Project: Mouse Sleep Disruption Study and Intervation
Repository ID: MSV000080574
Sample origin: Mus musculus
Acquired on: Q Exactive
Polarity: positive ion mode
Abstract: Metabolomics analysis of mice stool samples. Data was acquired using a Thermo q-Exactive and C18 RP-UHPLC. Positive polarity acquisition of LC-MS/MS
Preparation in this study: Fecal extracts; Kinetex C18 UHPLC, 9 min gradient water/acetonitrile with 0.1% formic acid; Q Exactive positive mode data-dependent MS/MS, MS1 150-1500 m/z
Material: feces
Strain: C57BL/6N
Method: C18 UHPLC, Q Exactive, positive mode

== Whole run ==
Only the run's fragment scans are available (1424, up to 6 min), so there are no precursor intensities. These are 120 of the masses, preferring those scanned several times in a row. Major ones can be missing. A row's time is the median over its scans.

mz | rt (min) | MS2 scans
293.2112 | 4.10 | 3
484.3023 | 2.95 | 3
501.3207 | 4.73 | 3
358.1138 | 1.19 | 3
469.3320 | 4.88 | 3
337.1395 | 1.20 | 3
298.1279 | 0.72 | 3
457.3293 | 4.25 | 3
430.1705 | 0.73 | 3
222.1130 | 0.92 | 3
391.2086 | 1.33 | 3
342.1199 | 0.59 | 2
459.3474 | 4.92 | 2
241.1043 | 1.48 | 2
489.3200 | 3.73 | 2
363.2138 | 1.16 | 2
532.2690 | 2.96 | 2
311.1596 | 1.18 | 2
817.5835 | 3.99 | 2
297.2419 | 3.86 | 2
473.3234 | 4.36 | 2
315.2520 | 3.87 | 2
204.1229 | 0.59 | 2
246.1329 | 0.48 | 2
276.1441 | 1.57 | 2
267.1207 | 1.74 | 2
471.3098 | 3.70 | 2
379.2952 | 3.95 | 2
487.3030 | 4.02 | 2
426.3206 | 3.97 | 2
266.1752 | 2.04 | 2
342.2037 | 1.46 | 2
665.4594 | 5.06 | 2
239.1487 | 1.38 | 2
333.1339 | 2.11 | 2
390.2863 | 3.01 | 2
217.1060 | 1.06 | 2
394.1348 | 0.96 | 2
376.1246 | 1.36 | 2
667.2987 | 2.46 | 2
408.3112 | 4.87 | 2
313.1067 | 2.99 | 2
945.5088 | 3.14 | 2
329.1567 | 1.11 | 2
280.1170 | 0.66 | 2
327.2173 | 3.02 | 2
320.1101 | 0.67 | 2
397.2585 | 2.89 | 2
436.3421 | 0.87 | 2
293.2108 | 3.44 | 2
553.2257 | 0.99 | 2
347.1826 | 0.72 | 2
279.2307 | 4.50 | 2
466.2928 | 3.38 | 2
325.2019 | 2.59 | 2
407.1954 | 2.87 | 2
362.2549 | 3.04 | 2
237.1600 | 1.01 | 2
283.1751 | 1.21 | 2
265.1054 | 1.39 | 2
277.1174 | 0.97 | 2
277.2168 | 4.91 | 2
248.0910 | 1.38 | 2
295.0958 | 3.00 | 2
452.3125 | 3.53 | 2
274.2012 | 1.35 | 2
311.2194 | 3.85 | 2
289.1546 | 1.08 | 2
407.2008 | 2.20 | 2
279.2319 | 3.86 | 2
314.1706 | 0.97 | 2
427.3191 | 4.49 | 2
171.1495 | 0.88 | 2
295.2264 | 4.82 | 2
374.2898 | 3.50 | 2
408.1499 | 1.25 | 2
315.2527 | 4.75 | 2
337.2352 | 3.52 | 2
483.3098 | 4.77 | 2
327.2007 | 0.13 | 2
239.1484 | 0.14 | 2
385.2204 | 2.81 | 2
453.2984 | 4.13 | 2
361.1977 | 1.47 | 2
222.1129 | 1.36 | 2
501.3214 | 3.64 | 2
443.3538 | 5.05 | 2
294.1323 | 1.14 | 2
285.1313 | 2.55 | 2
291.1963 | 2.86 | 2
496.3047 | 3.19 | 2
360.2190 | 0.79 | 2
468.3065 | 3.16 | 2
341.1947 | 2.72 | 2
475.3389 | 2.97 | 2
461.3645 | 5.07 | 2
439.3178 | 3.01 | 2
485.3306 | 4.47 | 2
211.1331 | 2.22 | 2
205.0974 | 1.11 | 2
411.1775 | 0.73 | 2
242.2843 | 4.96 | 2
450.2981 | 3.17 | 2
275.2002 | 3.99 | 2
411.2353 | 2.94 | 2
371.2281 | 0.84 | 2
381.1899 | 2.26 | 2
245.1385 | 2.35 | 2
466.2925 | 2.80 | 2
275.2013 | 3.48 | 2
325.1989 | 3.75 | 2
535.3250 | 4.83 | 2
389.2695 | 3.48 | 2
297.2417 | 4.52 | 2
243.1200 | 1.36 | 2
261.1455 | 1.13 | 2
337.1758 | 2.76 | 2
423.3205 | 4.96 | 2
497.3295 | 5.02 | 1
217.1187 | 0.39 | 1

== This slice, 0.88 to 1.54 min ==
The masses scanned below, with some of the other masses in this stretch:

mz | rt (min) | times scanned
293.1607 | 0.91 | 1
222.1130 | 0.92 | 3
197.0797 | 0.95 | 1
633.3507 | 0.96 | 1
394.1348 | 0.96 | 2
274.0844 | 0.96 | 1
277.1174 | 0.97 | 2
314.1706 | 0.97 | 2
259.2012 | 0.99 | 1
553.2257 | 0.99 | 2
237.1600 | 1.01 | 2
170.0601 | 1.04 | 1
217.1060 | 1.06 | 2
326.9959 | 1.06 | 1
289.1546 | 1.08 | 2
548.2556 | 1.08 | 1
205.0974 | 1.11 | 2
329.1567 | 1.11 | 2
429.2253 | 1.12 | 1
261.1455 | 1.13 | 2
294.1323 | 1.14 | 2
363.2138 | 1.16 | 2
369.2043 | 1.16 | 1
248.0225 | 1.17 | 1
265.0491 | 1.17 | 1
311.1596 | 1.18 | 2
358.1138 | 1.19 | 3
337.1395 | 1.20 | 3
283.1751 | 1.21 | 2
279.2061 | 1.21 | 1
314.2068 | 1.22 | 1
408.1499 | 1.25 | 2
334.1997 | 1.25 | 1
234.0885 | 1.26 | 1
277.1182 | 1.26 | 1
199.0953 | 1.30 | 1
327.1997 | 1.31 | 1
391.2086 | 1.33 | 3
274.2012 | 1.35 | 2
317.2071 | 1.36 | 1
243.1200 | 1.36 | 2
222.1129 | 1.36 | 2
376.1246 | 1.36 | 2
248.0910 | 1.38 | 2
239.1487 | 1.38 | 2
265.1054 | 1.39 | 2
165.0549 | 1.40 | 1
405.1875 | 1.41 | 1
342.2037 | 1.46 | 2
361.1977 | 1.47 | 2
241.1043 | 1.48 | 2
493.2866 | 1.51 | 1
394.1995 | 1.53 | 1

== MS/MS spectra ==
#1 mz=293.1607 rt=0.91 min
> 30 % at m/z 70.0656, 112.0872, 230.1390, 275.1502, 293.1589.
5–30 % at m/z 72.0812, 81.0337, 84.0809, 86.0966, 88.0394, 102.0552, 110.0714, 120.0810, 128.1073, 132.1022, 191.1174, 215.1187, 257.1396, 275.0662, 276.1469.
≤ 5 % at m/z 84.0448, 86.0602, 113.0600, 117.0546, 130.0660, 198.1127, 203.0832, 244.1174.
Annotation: Ion formula probably C14H21N4O3+.
Peaks: 293.1589 C14H21N4O3+ precursor; 275.1502 C14H19N4O2+; 257.1396 C14H17N4O+; 215.1187 C13H15N2O+; 191.1174 C11H15N2O+; 132.1022 C6H14NO2+; 128.1073 C7H14NO+; 120.0810 C8H10N+; 117.0546 C5H9O3+; 112.0872 C5H10N3+; 110.0714 C5H8N3+; 102.0552 C4H8NO2+; 88.0394 C3H6NO2+; 86.0966 C5H12N+; 86.0602 C4H8NO+; 84.0809 C5H10N+; 81.0337 C5H5O+; 72.0812 C4H10N+; 70.0656 C4H8N+

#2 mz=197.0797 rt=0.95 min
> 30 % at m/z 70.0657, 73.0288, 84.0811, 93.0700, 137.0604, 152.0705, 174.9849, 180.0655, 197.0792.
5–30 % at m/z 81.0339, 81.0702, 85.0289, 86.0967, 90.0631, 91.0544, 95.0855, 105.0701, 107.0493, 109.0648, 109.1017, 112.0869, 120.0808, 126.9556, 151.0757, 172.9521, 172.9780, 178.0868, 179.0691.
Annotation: Neutral losses: H2O to 179.0691. Fragments with one fitting formula: 120.0808 C8H10N+, 109.1017 C8H13+, 105.0701 C8H9+, 95.0855 C7H11+, 93.0700 C7H9+, 91.0544 C7H7+, 85.0289 C4H5O2+, 81.0702 C6H9+, 81.0339 C5H5O+, 73.0288 C3H5O2+.

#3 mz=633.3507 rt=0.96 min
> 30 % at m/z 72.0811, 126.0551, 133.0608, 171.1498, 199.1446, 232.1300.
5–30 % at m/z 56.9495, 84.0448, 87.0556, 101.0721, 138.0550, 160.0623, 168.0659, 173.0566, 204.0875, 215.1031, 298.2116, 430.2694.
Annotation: Ion C27H49N6O11+, likely [M+H]+ of C27H48N6O11; structure open. Class: Saccharolipids.
Structure candidates for C27H48N6O11 [M+H]+, most likely first: CC(=O)NC1C(NC(=O)CC(NC(=O)C(NC(=O)C(NC(=O)C(N)C(C)C)C(C)C)C(C)C)C(=O)O)OC(CO)C(O)C1O (in silico), p=19%; not listed, p=81%
Peaks: 430.2694 C24H36N3O4+; 232.1300 C9H18N3O4+; 199.1446 C10H19N2O2+; 171.1498 C9H19N2O+; 168.0659 C8H10NO3+; 160.0623 C7H6N5+; 138.0550 C7H8NO2+; 133.0608 C4H9N2O3+; 126.0551 C6H8NO2+; 87.0556 C3H7N2O+; 84.0448 C4H6NO+; 72.0811 C4H10N+

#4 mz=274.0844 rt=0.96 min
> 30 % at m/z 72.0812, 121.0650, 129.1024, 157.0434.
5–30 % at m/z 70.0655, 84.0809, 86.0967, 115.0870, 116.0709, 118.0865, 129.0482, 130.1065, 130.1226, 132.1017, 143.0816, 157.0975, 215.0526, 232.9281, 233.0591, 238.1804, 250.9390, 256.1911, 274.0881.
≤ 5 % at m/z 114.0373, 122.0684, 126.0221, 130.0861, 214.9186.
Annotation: Fragments with one fitting formula: 143.0816 C6H11N2O2+, 118.0865 C5H12NO2+, 116.0709 C5H10NO2+, 115.0870 C5H11N2O+, 86.0967 C5H12N+, 84.0809 C5H10N+, 72.0812 C4H10N+, 70.0655 C4H8N+. Commonly read as 86.0967 (leucine or isoleucine immonium), 84.0809 (lysine or pipecolate immonium), 70.0655 (proline immonium), though other structures fit.

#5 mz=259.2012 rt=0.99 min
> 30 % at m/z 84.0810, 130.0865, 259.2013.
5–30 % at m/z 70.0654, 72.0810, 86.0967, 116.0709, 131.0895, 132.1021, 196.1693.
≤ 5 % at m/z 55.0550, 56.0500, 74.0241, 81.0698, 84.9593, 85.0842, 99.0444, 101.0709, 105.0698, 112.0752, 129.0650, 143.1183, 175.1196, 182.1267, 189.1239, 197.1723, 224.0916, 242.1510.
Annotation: Ion C13H27N2O3+, likely [M+H]+ of C13H26N2O3; structure open. Class: Carboxylic acids and derivatives.
Peaks: 259.2013 C13H27N2O3+ precursor; 196.1693 C12H22NO+; 132.1021 C6H14NO2+; 130.0865 C6H12NO2+; 116.0709 C5H10NO2+; 86.0967 C5H12N+; 84.0810 C5H10N+; 72.0810 C4H10N+; 70.0654 C4H8N+

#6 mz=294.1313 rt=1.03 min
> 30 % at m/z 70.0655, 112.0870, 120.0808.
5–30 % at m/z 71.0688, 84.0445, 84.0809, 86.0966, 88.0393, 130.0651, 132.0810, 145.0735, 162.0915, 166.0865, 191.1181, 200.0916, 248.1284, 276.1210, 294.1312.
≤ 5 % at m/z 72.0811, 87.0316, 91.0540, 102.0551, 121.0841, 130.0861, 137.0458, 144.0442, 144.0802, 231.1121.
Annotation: Ion formula probably C15H20NO5+.
Peaks: 294.1312 C15H20NO5+ precursor; 248.1284 C14H18NO3+; 200.0916 C9H14NO4+; 166.0865 C9H12NO2+; 162.0915 C10H12NO+; 132.0810 C9H10N+; 130.0651 C9H8N+; 120.0808 C8H10N+; 102.0551 C4H8NO2+; 88.0393 C3H6NO2+; 86.0966 C5H12N+; 84.0809 C5H10N+; 84.0445 C4H6NO+; 70.0655 C4H8N+

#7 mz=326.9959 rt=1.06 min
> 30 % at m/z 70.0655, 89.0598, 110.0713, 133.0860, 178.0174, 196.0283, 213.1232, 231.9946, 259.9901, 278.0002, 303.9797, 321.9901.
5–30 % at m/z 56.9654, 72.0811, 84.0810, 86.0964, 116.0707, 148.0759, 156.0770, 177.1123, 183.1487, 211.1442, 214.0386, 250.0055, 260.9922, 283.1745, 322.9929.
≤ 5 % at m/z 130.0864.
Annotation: Fragments with one fitting formula: 116.0707 C5H10NO2+, 110.0713 C5H8N3+, 89.0598 C4H9O2+, 86.0964 C5H12N+, 84.0810 C5H10N+, 72.0811 C4H10N+, 70.0655 C4H8N+. Commonly read as 110.0713 (histidine immonium), 89.0598 (polyethylene glycol unit), 86.0964 (leucine or isoleucine immonium), though other structures fit.

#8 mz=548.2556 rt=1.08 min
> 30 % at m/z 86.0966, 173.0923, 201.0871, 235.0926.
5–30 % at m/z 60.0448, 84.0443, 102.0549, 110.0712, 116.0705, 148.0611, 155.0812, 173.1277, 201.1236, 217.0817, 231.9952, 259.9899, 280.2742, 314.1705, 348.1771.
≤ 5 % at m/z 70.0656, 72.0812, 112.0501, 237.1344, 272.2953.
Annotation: Ion C22H38N5O11+, likely [M+H]+ of C22H37N5O11; structure open. Class: Polypeptides.
Peaks: 348.1771 C14H26N3O7+; 314.1705 C14H24N3O5+; 280.2742 C17H34N3+; 235.0926 C8H15N2O6+; 217.0817 C8H13N2O5+; 201.1236 C9H17N2O3+; 201.0871 C8H13N2O4+; 173.0923 C7H13N2O3+; 155.0812 C7H11N2O2+; 116.0705 C5H10NO2+; 112.0501 C4H6N3O+; 110.0712 C5H8N3+; 102.0549 C4H8NO2+; 86.0966 C5H12N+; 84.0443 C4H6NO+; 72.0812 C4H10N+; 70.0656 C4H8N+; 60.0448 C2H6NO+

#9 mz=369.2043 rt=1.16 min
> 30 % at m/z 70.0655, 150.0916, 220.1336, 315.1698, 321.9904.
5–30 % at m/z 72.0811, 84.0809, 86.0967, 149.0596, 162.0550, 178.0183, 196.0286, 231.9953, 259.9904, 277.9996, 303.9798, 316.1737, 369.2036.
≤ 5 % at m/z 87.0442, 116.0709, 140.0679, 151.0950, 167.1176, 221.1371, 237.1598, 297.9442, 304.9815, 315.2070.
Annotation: Fragments with one fitting formula: 86.0967 C5H12N+, 84.0809 C5H10N+, 72.0811 C4H10N+, 70.0655 C4H8N+. Commonly read as 70.0655 (proline immonium), though other structures fit.

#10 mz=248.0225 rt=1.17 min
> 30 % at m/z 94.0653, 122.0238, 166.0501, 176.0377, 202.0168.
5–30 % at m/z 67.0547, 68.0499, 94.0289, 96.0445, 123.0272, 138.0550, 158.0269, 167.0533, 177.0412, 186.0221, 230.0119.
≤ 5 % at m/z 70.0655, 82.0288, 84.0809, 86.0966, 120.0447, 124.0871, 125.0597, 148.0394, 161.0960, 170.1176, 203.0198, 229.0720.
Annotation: The ion is C8H10NO6S+.
Peaks: 230.0119 C8H8NO5S+; 202.0168 C7H8NO4S+; 186.0221 C7H8NO3S+; 176.0377 C6H10NO3S+; 166.0501 C8H8NO3+; 158.0269 C6H8NO2S+; 148.0394 C8H6NO2+; 138.0550 C7H8NO2+; 125.0597 C7H9O2+; 122.0238 C6H4NO2+; 120.0447 C7H6NO+; 96.0445 C5H6NO+; 94.0653 C6H8N+; 94.0289 C5H4NO+; 68.0499 C4H6N+; 67.0547 C5H7+

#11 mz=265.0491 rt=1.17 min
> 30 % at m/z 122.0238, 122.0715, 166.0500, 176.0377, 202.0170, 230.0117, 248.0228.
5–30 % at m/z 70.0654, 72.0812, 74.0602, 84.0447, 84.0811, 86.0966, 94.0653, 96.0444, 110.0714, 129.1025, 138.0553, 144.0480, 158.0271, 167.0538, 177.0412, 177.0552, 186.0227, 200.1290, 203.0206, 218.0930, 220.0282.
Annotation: Ion formula probably C8H13N2O6S+.
Peaks: 248.0228 C8H10NO6S+; 230.0117 C8H8NO5S+; 220.0282 C7H10NO5S+; 202.0170 C7H8NO4S+; 186.0227 C7H8NO3S+; 176.0377 C6H10NO3S+; 166.0500 C8H8NO3+; 158.0271 C6H8NO2S+; 144.0480 C6H10NOS+; 138.0553 C7H8NO2+; 129.1025 C6H13N2O+; 122.0238 C6H4NO2+; 96.0444 C5H6NO+; 94.0653 C6H8N+; 86.0966 C5H12N+; 84.0811 C5H10N+; 84.0447 C4H6NO+; 74.0602 C3H8NO+; 72.0812 C4H10N+; 70.0654 C4H8N+

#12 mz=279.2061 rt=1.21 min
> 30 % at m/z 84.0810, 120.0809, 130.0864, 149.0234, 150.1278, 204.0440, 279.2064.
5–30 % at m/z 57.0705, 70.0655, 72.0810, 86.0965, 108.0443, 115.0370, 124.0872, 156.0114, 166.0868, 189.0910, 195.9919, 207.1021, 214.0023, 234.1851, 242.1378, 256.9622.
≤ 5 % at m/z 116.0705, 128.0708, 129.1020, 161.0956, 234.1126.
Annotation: Fragments with one fitting formula: 150.1278 C10H16N+, 120.0809 C8H10N+, 86.0965 C5H12N+, 84.0810 C5H10N+, 72.0810 C4H10N+, 70.0655 C4H8N+, 57.0705 C4H9+. Commonly read as 120.0809 (phenylalanine immonium), 86.0965 (leucine or isoleucine immonium), 84.0810 (lysine or pipecolate immonium), though other structures fit. Ranked ion formulas (unconfirmed): C16H27N2O2+ 0.16.

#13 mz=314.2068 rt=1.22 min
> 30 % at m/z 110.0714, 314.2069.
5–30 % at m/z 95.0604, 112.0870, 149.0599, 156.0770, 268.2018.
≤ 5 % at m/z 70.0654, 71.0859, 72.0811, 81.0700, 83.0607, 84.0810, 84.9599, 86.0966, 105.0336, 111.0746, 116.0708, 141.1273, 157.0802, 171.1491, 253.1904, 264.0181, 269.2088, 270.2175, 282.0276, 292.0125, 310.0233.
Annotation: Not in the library, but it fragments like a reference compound (CCCCCCCCC(=O)NC(Cc1c[nH]cn1)C(=O)O) offset by +18.0106 = +H2O. Ion formula C15H28N3O4+. The formula is firmer than the structure.
Peaks: 314.2069 C15H28N3O4+ precursor; 270.2175 C14H28N3O2+; 268.2018 C14H26N3O2+; 253.1904 C14H25N2O2+; 156.0770 C6H10N3O2+; 141.1273 C9H17O+; 116.0708 C5H10NO2+; 112.0870 C5H10N3+; 110.0714 C5H8N3+; 95.0604 C5H7N2+; 86.0966 C5H12N+; 84.0810 C5H10N+; 83.0607 C4H7N2+; 81.0700 C6H9+; 72.0811 C4H10N+; 70.0654 C4H8N+

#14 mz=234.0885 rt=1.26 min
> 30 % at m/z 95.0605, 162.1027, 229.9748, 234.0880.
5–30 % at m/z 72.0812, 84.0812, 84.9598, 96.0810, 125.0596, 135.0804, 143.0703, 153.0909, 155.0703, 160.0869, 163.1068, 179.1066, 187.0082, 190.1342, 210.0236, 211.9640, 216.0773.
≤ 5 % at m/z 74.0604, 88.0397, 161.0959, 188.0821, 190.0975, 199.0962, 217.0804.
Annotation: Ion formula probably C11H12N3O3+. The call may need more than this one scan.
Structure candidates for C11H11N3O3 [M+H]+, most likely first: O=Cc1cccn1C(Cc1cnc[nH]1)C(=O)O (in silico), p=12%; not listed, p=88%
Peaks: 234.0880 C11H12N3O3+ precursor; 216.0773 C11H10N3O2+; 162.1027 C9H12N3+; 160.0869 C9H10N3+; 135.0804 C9H11O+; 125.0596 C7H9O2+; 95.0605 C5H7N2+

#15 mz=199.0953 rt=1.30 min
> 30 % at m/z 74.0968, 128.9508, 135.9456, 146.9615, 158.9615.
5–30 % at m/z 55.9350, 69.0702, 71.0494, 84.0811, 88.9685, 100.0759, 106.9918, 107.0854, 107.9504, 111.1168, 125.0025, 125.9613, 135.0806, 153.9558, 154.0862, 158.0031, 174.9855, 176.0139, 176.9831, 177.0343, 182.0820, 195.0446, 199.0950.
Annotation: Fragments with one fitting formula: 111.1168 C8H15+, 107.0854 C8H11+, 71.0494 C4H7O+, 69.0702 C5H9+.

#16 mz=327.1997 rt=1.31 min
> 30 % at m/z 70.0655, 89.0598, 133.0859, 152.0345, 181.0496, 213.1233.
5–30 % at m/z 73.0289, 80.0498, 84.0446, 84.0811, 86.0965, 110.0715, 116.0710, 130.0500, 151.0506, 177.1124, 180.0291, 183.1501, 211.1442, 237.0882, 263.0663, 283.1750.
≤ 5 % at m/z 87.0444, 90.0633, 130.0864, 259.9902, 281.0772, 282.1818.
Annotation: Fragments with one fitting formula: 130.0500 C5H8NO3+, 116.0710 C5H10NO2+, 89.0598 C4H9O2+, 86.0965 C5H12N+, 84.0811 C5H10N+, 84.0446 C4H6NO+, 80.0498 C5H6N+, 73.0289 C3H5O2+, 70.0655 C4H8N+. Commonly read as 89.0598 (polyethylene glycol unit), 86.0965 (leucine or isoleucine immonium), 84.0811 (lysine or pipecolate immonium), though other structures fit.

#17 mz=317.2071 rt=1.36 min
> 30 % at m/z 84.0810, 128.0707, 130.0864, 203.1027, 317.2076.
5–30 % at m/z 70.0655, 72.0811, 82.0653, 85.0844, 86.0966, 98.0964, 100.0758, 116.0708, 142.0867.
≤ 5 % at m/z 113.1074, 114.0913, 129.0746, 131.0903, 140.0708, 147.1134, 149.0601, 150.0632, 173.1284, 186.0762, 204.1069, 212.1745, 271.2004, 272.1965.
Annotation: Ion C15H29N2O5+, likely [M+H]+ of C15H28N2O5; structure open. Class: Carboxylic acids and derivatives.
Peaks: 317.2076 C15H29N2O5+ precursor; 203.1027 C8H15N2O4+; 186.0762 C8H12NO4+; 173.1284 C8H17N2O2+; 149.0601 C9H9O2+; 147.1134 C6H15N2O2+; 142.0867 C7H12NO2+; 130.0864 C6H12NO2+; 128.0707 C6H10NO2+; 116.0708 C5H10NO2+; 100.0758 C5H10NO+; 98.0964 C6H12N+; 86.0966 C5H12N+; 84.0810 C5H10N+; 82.0653 C5H8N+; 72.0811 C4H10N+; 70.0655 C4H8N+

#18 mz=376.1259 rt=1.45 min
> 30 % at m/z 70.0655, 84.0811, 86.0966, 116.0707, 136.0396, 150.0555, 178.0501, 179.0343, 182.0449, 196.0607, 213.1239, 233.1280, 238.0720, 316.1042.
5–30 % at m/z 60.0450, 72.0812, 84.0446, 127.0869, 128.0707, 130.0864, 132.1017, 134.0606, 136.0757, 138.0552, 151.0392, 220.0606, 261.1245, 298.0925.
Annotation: Ion C15H22NO10+, likely [M+H]+ of C15H21NO10; structure open.
Structure candidates, most likely first: CC(=O)NC1C(O)CC(O)(C(=O)O)OC1C(OC(C)=O)C(O)COC(C)=O as [M+H-H2O]+, p=6%; CC(=O)NC1C(OC(C)=O)CC2(O)OC1C(C(O)COC(C)=O)OC2=O as [M+H]+, p=6%; CC(=O)NC1C(O)C=C(C(=O)O)OC1C(OC(C)=O)C(O)COC(C)=O as [M+H]+ (in silico), p=3%; not listed, p=85%
Peaks: 316.1042 C13H18NO8+; 298.0925 C13H16NO7+; 238.0720 C11H12NO5+; 196.0607 C9H10NO4+; 182.0449 C8H8NO4+; 179.0343 C9H7O4+; 178.0501 C9H8NO3+; 151.0392 C8H7O3+; 150.0555 C8H8NO2+; 138.0552 C7H8NO2+; 136.0757 C8H10NO+; 136.0396 C7H6NO2+; 134.0606 C8H8NO+; 132.1017 C6H14NO2+; 130.0864 C6H12NO2+; 128.0707 C6H10NO2+; 116.0707 C5H10NO2+; 86.0966 C5H12N+; 84.0811 C5H10N+; 84.0446 C4H6NO+; 72.0812 C4H10N+; 70.0655 C4H8N+; 60.0450 C2H6NO+

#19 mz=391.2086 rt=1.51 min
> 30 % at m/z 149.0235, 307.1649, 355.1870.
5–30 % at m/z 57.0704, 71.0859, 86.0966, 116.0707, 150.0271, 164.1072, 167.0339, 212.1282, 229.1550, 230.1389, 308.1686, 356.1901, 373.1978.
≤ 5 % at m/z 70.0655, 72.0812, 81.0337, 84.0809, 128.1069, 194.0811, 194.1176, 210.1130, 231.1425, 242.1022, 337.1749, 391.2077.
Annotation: Ion C17H31N2O8+, likely [M+H]+ of C17H30N2O8; structure open. Class: Carboxylic acids and derivatives. This scan alone may not settle the call.
Structure candidates for C17H30N2O8 [M+H]+, most likely first: CC(C)CC(NCC(=O)C(O)C(O)C(O)CO)C(=O)N1CCCC1C(=O)O (in silico), p=13%; not listed, p=87%
Peaks: 391.2077 C17H31N2O8+ precursor; 373.1978 C17H29N2O7+; 355.1870 C17H27N2O6+; 307.1649 C16H23N2O4+; 230.1389 C11H20NO4+; 229.1550 C11H21N2O3+; 212.1282 C11H18NO3+; 167.0339 C8H7O4+; 164.1072 C10H14NO+; 149.0235 C8H5O3+; 116.0707 C5H10NO2+; 86.0966 C5H12N+; 71.0859 C5H11+; 70.0655 C4H8N+; 57.0704 C4H9+

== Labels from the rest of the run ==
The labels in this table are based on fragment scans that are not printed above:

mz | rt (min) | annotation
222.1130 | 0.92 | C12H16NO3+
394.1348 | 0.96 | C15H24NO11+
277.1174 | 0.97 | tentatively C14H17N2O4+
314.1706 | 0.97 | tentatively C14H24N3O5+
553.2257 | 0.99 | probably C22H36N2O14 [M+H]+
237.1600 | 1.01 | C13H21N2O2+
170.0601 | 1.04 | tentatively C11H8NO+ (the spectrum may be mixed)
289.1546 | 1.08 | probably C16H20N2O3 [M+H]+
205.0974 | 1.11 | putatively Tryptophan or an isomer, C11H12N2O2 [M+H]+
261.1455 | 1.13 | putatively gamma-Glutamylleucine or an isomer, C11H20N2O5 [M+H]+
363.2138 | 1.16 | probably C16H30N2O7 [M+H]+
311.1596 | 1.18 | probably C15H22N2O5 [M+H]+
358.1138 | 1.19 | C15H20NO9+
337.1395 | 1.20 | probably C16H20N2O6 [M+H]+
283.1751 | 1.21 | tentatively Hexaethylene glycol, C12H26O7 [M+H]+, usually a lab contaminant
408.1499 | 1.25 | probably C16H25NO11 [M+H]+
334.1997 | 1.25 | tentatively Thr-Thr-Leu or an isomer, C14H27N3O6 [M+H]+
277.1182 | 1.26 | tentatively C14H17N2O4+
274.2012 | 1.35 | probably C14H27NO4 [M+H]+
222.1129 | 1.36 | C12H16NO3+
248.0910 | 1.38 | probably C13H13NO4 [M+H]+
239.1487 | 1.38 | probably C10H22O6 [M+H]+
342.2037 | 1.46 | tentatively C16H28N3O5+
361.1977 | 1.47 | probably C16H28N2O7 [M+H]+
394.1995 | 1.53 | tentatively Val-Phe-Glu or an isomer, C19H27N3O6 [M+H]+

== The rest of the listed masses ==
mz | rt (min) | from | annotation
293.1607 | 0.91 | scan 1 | tentatively C14H21N4O3+
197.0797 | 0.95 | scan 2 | no label
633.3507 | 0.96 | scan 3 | probably C27H48N6O11 [M+H]+
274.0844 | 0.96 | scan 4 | no label
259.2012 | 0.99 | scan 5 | probably C13H26N2O3 [M+H]+
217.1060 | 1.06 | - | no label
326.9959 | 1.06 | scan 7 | no label
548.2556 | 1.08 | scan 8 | probably C22H37N5O11 [M+H]+
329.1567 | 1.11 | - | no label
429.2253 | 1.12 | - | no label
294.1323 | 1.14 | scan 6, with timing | probably [M+H-NH3]+ of the molecule that gives 311.1596 (C15H22N2O5)
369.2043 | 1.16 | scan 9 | no label
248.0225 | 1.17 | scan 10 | C8H10NO6S+
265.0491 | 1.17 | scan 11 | tentatively C8H13N2O6S+
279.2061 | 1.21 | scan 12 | no label
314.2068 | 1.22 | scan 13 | C15H28N3O4+
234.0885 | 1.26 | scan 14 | tentatively C11H12N3O3+
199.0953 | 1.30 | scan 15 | no label
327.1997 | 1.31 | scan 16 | no label
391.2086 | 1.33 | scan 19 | probably C17H30N2O8 [M+H]+
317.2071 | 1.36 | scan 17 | probably C15H28N2O5 [M+H]+
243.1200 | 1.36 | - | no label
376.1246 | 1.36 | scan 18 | probably C15H21NO10 [M+H]+
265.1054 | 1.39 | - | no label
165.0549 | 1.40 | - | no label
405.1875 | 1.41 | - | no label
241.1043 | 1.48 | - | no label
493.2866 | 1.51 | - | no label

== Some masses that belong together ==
- At 1.18 min, 2 masses probably come from one molecule, C15H22N2O5: 311.1596 [M+H]+ and 294.1323 [M+H-NH3]+.